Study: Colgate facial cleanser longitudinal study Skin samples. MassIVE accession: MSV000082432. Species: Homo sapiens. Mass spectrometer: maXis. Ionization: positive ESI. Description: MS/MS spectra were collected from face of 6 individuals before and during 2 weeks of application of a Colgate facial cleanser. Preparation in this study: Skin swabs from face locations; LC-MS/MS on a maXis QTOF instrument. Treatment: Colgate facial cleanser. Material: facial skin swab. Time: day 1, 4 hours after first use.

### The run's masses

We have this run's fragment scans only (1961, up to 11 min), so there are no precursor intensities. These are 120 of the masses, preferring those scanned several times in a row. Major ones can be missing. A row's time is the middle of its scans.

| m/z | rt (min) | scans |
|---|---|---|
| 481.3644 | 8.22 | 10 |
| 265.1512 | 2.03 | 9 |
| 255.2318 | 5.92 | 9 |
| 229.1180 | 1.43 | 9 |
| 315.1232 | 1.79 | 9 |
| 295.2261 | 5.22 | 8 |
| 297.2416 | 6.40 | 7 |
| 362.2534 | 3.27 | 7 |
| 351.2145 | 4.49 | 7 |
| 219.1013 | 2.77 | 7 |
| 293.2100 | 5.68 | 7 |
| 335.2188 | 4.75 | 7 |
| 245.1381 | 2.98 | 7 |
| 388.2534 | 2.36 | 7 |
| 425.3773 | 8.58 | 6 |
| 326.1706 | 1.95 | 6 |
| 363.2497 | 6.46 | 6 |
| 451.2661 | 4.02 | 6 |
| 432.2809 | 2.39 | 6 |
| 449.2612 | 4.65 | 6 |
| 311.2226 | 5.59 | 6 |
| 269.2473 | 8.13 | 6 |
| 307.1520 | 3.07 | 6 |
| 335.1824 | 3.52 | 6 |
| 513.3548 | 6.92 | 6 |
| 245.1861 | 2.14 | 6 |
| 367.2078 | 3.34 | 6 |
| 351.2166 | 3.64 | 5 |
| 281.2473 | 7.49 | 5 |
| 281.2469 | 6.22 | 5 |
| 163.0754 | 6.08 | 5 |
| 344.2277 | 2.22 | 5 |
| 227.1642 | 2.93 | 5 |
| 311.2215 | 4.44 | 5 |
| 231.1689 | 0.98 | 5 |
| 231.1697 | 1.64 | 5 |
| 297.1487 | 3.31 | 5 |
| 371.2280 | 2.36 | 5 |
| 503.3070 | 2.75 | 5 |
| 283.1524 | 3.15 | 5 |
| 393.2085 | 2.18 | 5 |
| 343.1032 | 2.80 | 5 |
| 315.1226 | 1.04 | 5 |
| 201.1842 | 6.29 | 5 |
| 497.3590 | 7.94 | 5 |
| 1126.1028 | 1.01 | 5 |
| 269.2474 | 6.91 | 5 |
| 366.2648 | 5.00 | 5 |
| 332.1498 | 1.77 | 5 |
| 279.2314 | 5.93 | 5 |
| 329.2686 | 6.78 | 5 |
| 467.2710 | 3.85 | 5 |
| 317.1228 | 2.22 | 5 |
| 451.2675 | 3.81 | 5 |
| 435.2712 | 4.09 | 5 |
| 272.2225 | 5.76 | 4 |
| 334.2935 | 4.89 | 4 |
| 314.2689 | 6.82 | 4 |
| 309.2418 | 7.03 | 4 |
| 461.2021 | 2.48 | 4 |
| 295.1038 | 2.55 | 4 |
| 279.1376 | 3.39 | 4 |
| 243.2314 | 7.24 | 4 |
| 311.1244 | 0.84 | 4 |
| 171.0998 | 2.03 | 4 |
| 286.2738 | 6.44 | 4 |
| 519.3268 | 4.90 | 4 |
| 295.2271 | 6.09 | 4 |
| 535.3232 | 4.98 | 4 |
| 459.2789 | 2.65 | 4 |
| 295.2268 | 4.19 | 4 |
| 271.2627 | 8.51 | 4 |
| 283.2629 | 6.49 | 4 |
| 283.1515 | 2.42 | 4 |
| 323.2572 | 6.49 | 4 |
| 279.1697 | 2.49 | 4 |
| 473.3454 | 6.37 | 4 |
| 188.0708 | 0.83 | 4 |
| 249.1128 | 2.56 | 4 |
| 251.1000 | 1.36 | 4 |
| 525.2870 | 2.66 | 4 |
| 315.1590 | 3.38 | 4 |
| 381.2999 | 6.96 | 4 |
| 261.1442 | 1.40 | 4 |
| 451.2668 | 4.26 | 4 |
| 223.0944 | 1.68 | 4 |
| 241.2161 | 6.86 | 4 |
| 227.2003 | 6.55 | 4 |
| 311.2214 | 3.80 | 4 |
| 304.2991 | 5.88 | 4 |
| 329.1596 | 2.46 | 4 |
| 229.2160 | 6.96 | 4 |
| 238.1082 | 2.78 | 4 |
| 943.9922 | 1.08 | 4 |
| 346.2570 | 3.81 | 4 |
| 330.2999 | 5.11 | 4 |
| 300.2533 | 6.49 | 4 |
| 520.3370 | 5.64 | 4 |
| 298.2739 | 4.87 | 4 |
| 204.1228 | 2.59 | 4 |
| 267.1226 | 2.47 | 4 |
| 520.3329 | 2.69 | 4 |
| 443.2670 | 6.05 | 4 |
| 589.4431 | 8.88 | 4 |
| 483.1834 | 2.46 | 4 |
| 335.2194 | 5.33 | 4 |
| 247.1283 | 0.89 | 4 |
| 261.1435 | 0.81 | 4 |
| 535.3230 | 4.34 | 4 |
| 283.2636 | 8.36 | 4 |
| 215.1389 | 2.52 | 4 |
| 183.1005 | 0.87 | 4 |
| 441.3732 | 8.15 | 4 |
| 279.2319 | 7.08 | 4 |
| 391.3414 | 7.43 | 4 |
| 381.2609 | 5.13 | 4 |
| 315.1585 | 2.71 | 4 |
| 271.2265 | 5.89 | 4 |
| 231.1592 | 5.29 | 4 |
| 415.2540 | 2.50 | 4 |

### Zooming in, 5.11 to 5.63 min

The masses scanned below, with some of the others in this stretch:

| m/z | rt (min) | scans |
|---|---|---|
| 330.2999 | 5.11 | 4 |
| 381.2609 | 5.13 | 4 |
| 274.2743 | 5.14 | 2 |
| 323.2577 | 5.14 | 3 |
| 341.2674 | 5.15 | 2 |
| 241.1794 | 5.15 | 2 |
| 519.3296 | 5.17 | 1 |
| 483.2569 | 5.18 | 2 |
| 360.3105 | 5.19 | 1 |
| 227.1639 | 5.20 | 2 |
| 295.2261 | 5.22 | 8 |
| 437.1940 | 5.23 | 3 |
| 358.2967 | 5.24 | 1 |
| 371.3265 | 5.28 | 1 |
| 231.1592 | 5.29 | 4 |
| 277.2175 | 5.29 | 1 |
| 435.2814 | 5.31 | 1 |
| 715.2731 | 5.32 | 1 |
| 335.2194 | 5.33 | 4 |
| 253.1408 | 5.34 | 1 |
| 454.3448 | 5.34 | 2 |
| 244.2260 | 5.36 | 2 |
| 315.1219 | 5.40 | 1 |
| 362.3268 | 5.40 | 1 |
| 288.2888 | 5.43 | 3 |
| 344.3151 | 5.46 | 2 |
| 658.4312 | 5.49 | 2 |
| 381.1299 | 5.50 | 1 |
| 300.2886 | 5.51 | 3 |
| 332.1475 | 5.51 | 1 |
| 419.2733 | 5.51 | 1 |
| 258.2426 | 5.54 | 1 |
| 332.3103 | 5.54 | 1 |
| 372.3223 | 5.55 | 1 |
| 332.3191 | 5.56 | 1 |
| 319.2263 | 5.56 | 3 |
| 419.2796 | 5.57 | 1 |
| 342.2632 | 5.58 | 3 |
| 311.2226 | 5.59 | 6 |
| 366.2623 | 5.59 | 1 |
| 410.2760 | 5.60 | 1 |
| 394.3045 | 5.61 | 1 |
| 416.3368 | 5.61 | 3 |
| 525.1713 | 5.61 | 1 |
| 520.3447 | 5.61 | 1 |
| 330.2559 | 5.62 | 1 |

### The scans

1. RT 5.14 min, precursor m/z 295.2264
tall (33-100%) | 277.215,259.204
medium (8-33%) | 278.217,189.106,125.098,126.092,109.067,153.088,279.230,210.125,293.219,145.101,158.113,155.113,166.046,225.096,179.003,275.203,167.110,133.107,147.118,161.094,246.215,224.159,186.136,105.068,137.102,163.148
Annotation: Ion formula C18H31O3+; adduct and structure open.

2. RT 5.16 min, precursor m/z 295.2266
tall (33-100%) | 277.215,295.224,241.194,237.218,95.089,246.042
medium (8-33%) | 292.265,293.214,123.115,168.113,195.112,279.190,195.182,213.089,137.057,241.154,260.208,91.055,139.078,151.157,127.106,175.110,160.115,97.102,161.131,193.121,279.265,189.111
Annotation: Ion formula C18H31O3+; adduct and structure open.

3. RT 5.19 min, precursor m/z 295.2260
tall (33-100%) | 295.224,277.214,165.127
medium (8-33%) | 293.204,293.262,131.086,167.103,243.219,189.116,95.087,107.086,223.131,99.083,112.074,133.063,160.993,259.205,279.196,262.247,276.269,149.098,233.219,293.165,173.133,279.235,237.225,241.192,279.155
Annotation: Ion formula C18H31O3+; adduct and structure open.

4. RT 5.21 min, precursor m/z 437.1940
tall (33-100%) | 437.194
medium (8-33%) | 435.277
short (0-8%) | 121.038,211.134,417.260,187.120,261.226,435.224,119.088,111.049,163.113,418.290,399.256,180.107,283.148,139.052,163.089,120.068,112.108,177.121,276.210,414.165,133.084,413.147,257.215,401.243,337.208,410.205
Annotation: Tentative composition C24H30NaO6+. This scan alone may not settle the call.

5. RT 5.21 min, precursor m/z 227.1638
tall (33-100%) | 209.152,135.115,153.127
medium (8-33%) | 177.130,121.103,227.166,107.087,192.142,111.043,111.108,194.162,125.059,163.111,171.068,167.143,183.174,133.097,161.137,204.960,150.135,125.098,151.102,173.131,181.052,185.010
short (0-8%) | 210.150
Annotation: Likely formula C13H22O3 ([M+H]+, ion C13H23O3+). Estimated probability 0.89.
Possible structures for C13H22O3 [M+H]+ (probability):
- Methyl dihydrojasmonate, CCCCCC1C(=O)CCC1CC(=O)OC: 0.21
- Trihomononactic acid lactone, CCCC1OC(=O)C(C)C2CCC(O2)C1C: 0.08
- other: 0.71
Fragment ions:
- 227.166: C13H23O3+ precursor
- 209.152: C13H21O2+ loss of H2O
- 183.174: C12H23O+ loss of CO2
- 173.131: C13H17+ loss of 3 H2O
- 167.143: C11H19O+ loss of C2H4O2
- 163.111: C11H15O+
- 153.127: C10H17O+ loss of C3H6O2
- 135.115: C10H15+ loss of C3H8O3
- 125.059: C7H9O2+
- 111.043: C6H7O2+

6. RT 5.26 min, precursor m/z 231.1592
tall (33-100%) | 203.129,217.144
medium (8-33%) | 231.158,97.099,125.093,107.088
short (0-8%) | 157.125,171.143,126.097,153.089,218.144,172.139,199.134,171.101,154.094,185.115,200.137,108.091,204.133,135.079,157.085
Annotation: Likely formula C12H22O4 ([M+H]+, ion C12H23O4+). This scan alone may not settle the call. Estimated probability 0.77.
Possible structures for C12H22O4 [M+H]+ (probability):
- 9-O-ethyl 1-O-methyl nonanedioate, CCOC(=O)CCCCCCCC(=O)OC: 0.33
- ethyl 8-acetyloxyoctanoate, CCOC(=O)CCCCCCCOC(C)=O: 0.08
- ethyl 5-acetyloxyoctanoate, CCCC(CCCC(=O)OCC)OC(C)=O: 0.07
- other: 0.52
Fragment ions:
- 231.158: C12H23O4+ precursor
- 217.144: C11H21O4+ loss of CH2
- 203.129: C10H19O4+ loss of C2H4

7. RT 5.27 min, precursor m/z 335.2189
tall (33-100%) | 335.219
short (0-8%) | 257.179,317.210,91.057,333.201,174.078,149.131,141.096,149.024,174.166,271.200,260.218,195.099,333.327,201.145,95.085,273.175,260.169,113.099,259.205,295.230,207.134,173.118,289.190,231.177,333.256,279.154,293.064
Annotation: Tentative composition C18H32NaO4+. This scan alone may not settle the call.

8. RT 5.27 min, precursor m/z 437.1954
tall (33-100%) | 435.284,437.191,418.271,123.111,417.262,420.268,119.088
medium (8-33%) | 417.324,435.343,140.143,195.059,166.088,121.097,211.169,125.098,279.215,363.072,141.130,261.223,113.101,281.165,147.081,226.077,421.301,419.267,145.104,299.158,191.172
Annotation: Tentative composition C24H30NaO6+. This scan alone may not settle the call. Much of the strong signal is not assigned to this ion.

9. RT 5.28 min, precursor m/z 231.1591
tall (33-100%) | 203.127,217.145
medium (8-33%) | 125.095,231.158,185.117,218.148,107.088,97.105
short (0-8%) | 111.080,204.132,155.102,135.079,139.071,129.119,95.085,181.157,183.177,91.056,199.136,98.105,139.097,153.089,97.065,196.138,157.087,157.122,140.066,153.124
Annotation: Tentatively 9-O-ethyl 1-O-methyl nonanedioate, CCOC(=O)CCCCCCCC(=O)OC (C12H22O4, [M+H]+). Estimated probability 0.63. Likely class: Fatty Acyls.
Possible structures for C12H22O4 [M+H]+ (probability):
- 9-O-ethyl 1-O-methyl nonanedioate, CCOC(=O)CCCCCCCC(=O)OC: 0.63
- other: 0.37
Fragment ions:
- 231.158: C12H23O4+ precursor
- 217.145: C11H21O4+ loss of CH2
- 203.127: C10H19O4+ loss of C2H4
- 185.117: C10H17O3+ loss of C2H6O
- 125.095: C8H13O+
- 111.080: C7H11O+

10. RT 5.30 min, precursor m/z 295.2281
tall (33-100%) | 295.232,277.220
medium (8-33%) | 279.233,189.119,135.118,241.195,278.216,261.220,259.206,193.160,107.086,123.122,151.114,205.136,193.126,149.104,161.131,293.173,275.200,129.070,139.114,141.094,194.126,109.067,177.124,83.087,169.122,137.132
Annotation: Precursor loses 2 H2O to 259.206, 3 H2O to 241.195. By mass alone: 137.132 C10H17+, 107.086 C8H11+, 83.087 C6H11+. No formula scored well. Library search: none.

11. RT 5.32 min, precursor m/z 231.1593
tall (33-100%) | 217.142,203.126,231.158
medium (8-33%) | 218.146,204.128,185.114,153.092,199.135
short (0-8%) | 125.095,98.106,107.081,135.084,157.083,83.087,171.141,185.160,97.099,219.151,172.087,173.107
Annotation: Tentative composition C12H23O4+. This scan alone may not settle the call. Estimated probability 0.70.
Possible structures for C12H22O4 [M+H]+ (probability):
- 9-O-ethyl 1-O-methyl nonanedioate, CCOC(=O)CCCCCCCC(=O)OC: 0.13
- ethyl 5-acetyloxyoctanoate, CCCC(CCCC(=O)OCC)OC(C)=O: 0.04
- other: 0.83
Fragment ions:
- 231.158: C12H23O4+ precursor
- 217.142: C11H21O4+ loss of CH2
- 203.126: C10H19O4+ loss of C2H4
- 153.092: C9H13O2+
- 125.095: C8H13O+

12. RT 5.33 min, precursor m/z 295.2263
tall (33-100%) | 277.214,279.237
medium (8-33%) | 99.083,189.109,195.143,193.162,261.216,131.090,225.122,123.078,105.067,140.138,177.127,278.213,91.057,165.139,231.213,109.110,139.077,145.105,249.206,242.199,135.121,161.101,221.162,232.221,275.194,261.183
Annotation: Ion formula C18H31O3+; adduct and structure open. Much of the strong signal is not assigned to this ion.

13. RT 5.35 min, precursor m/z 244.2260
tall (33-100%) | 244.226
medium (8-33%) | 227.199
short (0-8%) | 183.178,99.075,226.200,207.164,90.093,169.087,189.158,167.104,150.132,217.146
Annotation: Tentative composition C14H30NO2+.

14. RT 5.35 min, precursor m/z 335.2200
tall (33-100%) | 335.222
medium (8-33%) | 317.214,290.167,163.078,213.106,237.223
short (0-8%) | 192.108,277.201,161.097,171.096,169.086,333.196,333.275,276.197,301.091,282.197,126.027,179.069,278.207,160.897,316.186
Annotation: Ion formula C20H31O4+; adduct and structure open. This scan alone may not settle the call.

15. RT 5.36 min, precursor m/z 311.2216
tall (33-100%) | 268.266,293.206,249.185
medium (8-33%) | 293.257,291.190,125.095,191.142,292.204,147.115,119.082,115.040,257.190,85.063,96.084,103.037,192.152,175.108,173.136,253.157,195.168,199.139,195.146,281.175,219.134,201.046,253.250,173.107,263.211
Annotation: Tentative composition C18H31O4+. Much of the strong signal is not assigned to this ion.

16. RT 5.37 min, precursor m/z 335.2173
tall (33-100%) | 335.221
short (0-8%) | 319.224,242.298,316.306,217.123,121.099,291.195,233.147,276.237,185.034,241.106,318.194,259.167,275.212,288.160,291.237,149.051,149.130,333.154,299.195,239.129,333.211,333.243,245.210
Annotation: Tentative composition C18H32NaO4+. This scan alone may not settle the call.

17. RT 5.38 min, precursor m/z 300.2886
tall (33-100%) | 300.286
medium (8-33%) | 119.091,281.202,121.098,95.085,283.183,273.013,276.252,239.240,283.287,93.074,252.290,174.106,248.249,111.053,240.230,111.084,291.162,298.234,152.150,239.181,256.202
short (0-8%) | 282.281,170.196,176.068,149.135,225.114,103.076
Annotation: By mass alone: 103.076 C5H11O2+, 95.085 C7H11+. No formula scored well. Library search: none.

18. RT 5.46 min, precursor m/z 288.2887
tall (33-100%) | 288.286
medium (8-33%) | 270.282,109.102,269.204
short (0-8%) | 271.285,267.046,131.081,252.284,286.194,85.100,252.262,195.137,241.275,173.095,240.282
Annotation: By mass alone: 85.100 C6H13+. No formula scored well. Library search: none.

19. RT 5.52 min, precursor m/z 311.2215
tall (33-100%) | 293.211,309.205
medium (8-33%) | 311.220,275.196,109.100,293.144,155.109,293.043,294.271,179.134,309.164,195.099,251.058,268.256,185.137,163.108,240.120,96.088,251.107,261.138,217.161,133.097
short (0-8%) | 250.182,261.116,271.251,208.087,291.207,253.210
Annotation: Likely formula C18H30O4 ([M+H]+, ion C18H31O4+).

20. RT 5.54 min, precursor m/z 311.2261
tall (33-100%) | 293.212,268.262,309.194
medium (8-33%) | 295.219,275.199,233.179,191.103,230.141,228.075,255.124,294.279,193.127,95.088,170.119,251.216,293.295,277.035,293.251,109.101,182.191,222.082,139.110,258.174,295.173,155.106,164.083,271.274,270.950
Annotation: Precursor loses C6H6 to 233.179. By mass alone: 109.101 C8H13+. No formula scored well. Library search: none.

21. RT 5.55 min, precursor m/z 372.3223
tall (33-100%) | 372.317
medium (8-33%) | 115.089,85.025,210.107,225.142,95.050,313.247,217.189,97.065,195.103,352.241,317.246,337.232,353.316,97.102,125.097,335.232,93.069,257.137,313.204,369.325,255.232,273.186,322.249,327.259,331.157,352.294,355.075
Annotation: Precursor loses C3H9N to 313.247. By mass alone: 125.097 C8H13O+, 97.102 C7H13+. No formula scored well. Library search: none.

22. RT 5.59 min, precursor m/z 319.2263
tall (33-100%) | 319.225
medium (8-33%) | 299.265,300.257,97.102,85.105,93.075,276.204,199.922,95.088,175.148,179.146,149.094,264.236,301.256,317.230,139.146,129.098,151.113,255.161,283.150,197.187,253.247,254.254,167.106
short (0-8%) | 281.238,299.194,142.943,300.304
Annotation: Tentative composition C20H31O3+. Much of the strong signal is not assigned to this ion.

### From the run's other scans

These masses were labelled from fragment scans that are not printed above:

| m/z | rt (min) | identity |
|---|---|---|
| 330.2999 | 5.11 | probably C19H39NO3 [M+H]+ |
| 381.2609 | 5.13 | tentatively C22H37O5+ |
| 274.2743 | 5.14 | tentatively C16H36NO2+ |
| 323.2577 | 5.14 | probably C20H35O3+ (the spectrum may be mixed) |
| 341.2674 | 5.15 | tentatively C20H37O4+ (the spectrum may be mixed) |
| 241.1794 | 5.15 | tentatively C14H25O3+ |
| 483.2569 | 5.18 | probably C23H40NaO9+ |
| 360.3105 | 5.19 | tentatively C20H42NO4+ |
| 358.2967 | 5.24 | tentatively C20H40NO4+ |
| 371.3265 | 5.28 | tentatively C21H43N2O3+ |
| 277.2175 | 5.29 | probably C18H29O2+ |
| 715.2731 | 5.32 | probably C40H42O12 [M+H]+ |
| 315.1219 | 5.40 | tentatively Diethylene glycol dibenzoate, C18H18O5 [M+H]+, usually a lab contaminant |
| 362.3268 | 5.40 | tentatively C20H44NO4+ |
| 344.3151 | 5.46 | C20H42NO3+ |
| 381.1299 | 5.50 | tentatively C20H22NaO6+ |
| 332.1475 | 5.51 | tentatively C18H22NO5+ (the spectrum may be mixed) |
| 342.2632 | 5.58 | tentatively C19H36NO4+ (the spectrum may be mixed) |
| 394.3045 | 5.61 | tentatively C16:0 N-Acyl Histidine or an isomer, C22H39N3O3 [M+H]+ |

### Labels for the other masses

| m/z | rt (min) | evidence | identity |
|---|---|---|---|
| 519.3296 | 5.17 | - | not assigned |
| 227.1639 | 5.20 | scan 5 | probably C13H22O3 [M+H]+ |
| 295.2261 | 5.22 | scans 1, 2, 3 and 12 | probably C18H31O3+ |
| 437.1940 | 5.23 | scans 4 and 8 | tentatively C24H30NaO6+ |
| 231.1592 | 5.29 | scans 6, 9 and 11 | tentatively 9-O-ethyl 1-O-methyl nonanedioate, C12H22O4 [M+H]+ |
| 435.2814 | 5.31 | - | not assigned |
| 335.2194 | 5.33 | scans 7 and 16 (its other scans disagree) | tentatively C18H32NaO4+ |
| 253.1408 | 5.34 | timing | probably [M+Na]+ of the molecule that gives 231.1592 (tentatively 9-O-ethyl 1-O-methyl nonanedioate) |
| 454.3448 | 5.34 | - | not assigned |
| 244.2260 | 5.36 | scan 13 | tentatively C14H30NO2+ |
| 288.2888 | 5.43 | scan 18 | not assigned |
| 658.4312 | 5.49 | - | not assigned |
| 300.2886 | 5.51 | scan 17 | not assigned |
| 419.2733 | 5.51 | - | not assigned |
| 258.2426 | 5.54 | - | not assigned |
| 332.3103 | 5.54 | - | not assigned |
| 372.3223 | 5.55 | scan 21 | not assigned |
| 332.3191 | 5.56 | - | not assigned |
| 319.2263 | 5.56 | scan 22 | tentatively C20H31O3+ (the spectrum may be mixed) |
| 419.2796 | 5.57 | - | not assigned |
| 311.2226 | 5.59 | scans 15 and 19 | probably C18H30O4 [M+H]+ |
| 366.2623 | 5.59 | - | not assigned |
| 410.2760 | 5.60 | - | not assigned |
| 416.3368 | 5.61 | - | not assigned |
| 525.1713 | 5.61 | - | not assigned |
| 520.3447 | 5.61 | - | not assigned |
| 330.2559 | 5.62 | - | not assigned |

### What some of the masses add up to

- At 5.29 min, 2 masses probably come from one molecule, tentatively 9-O-ethyl 1-O-methyl nonanedioate (C12H22O4): 231.1592 [M+H]+ and 253.1408 [M+Na]+.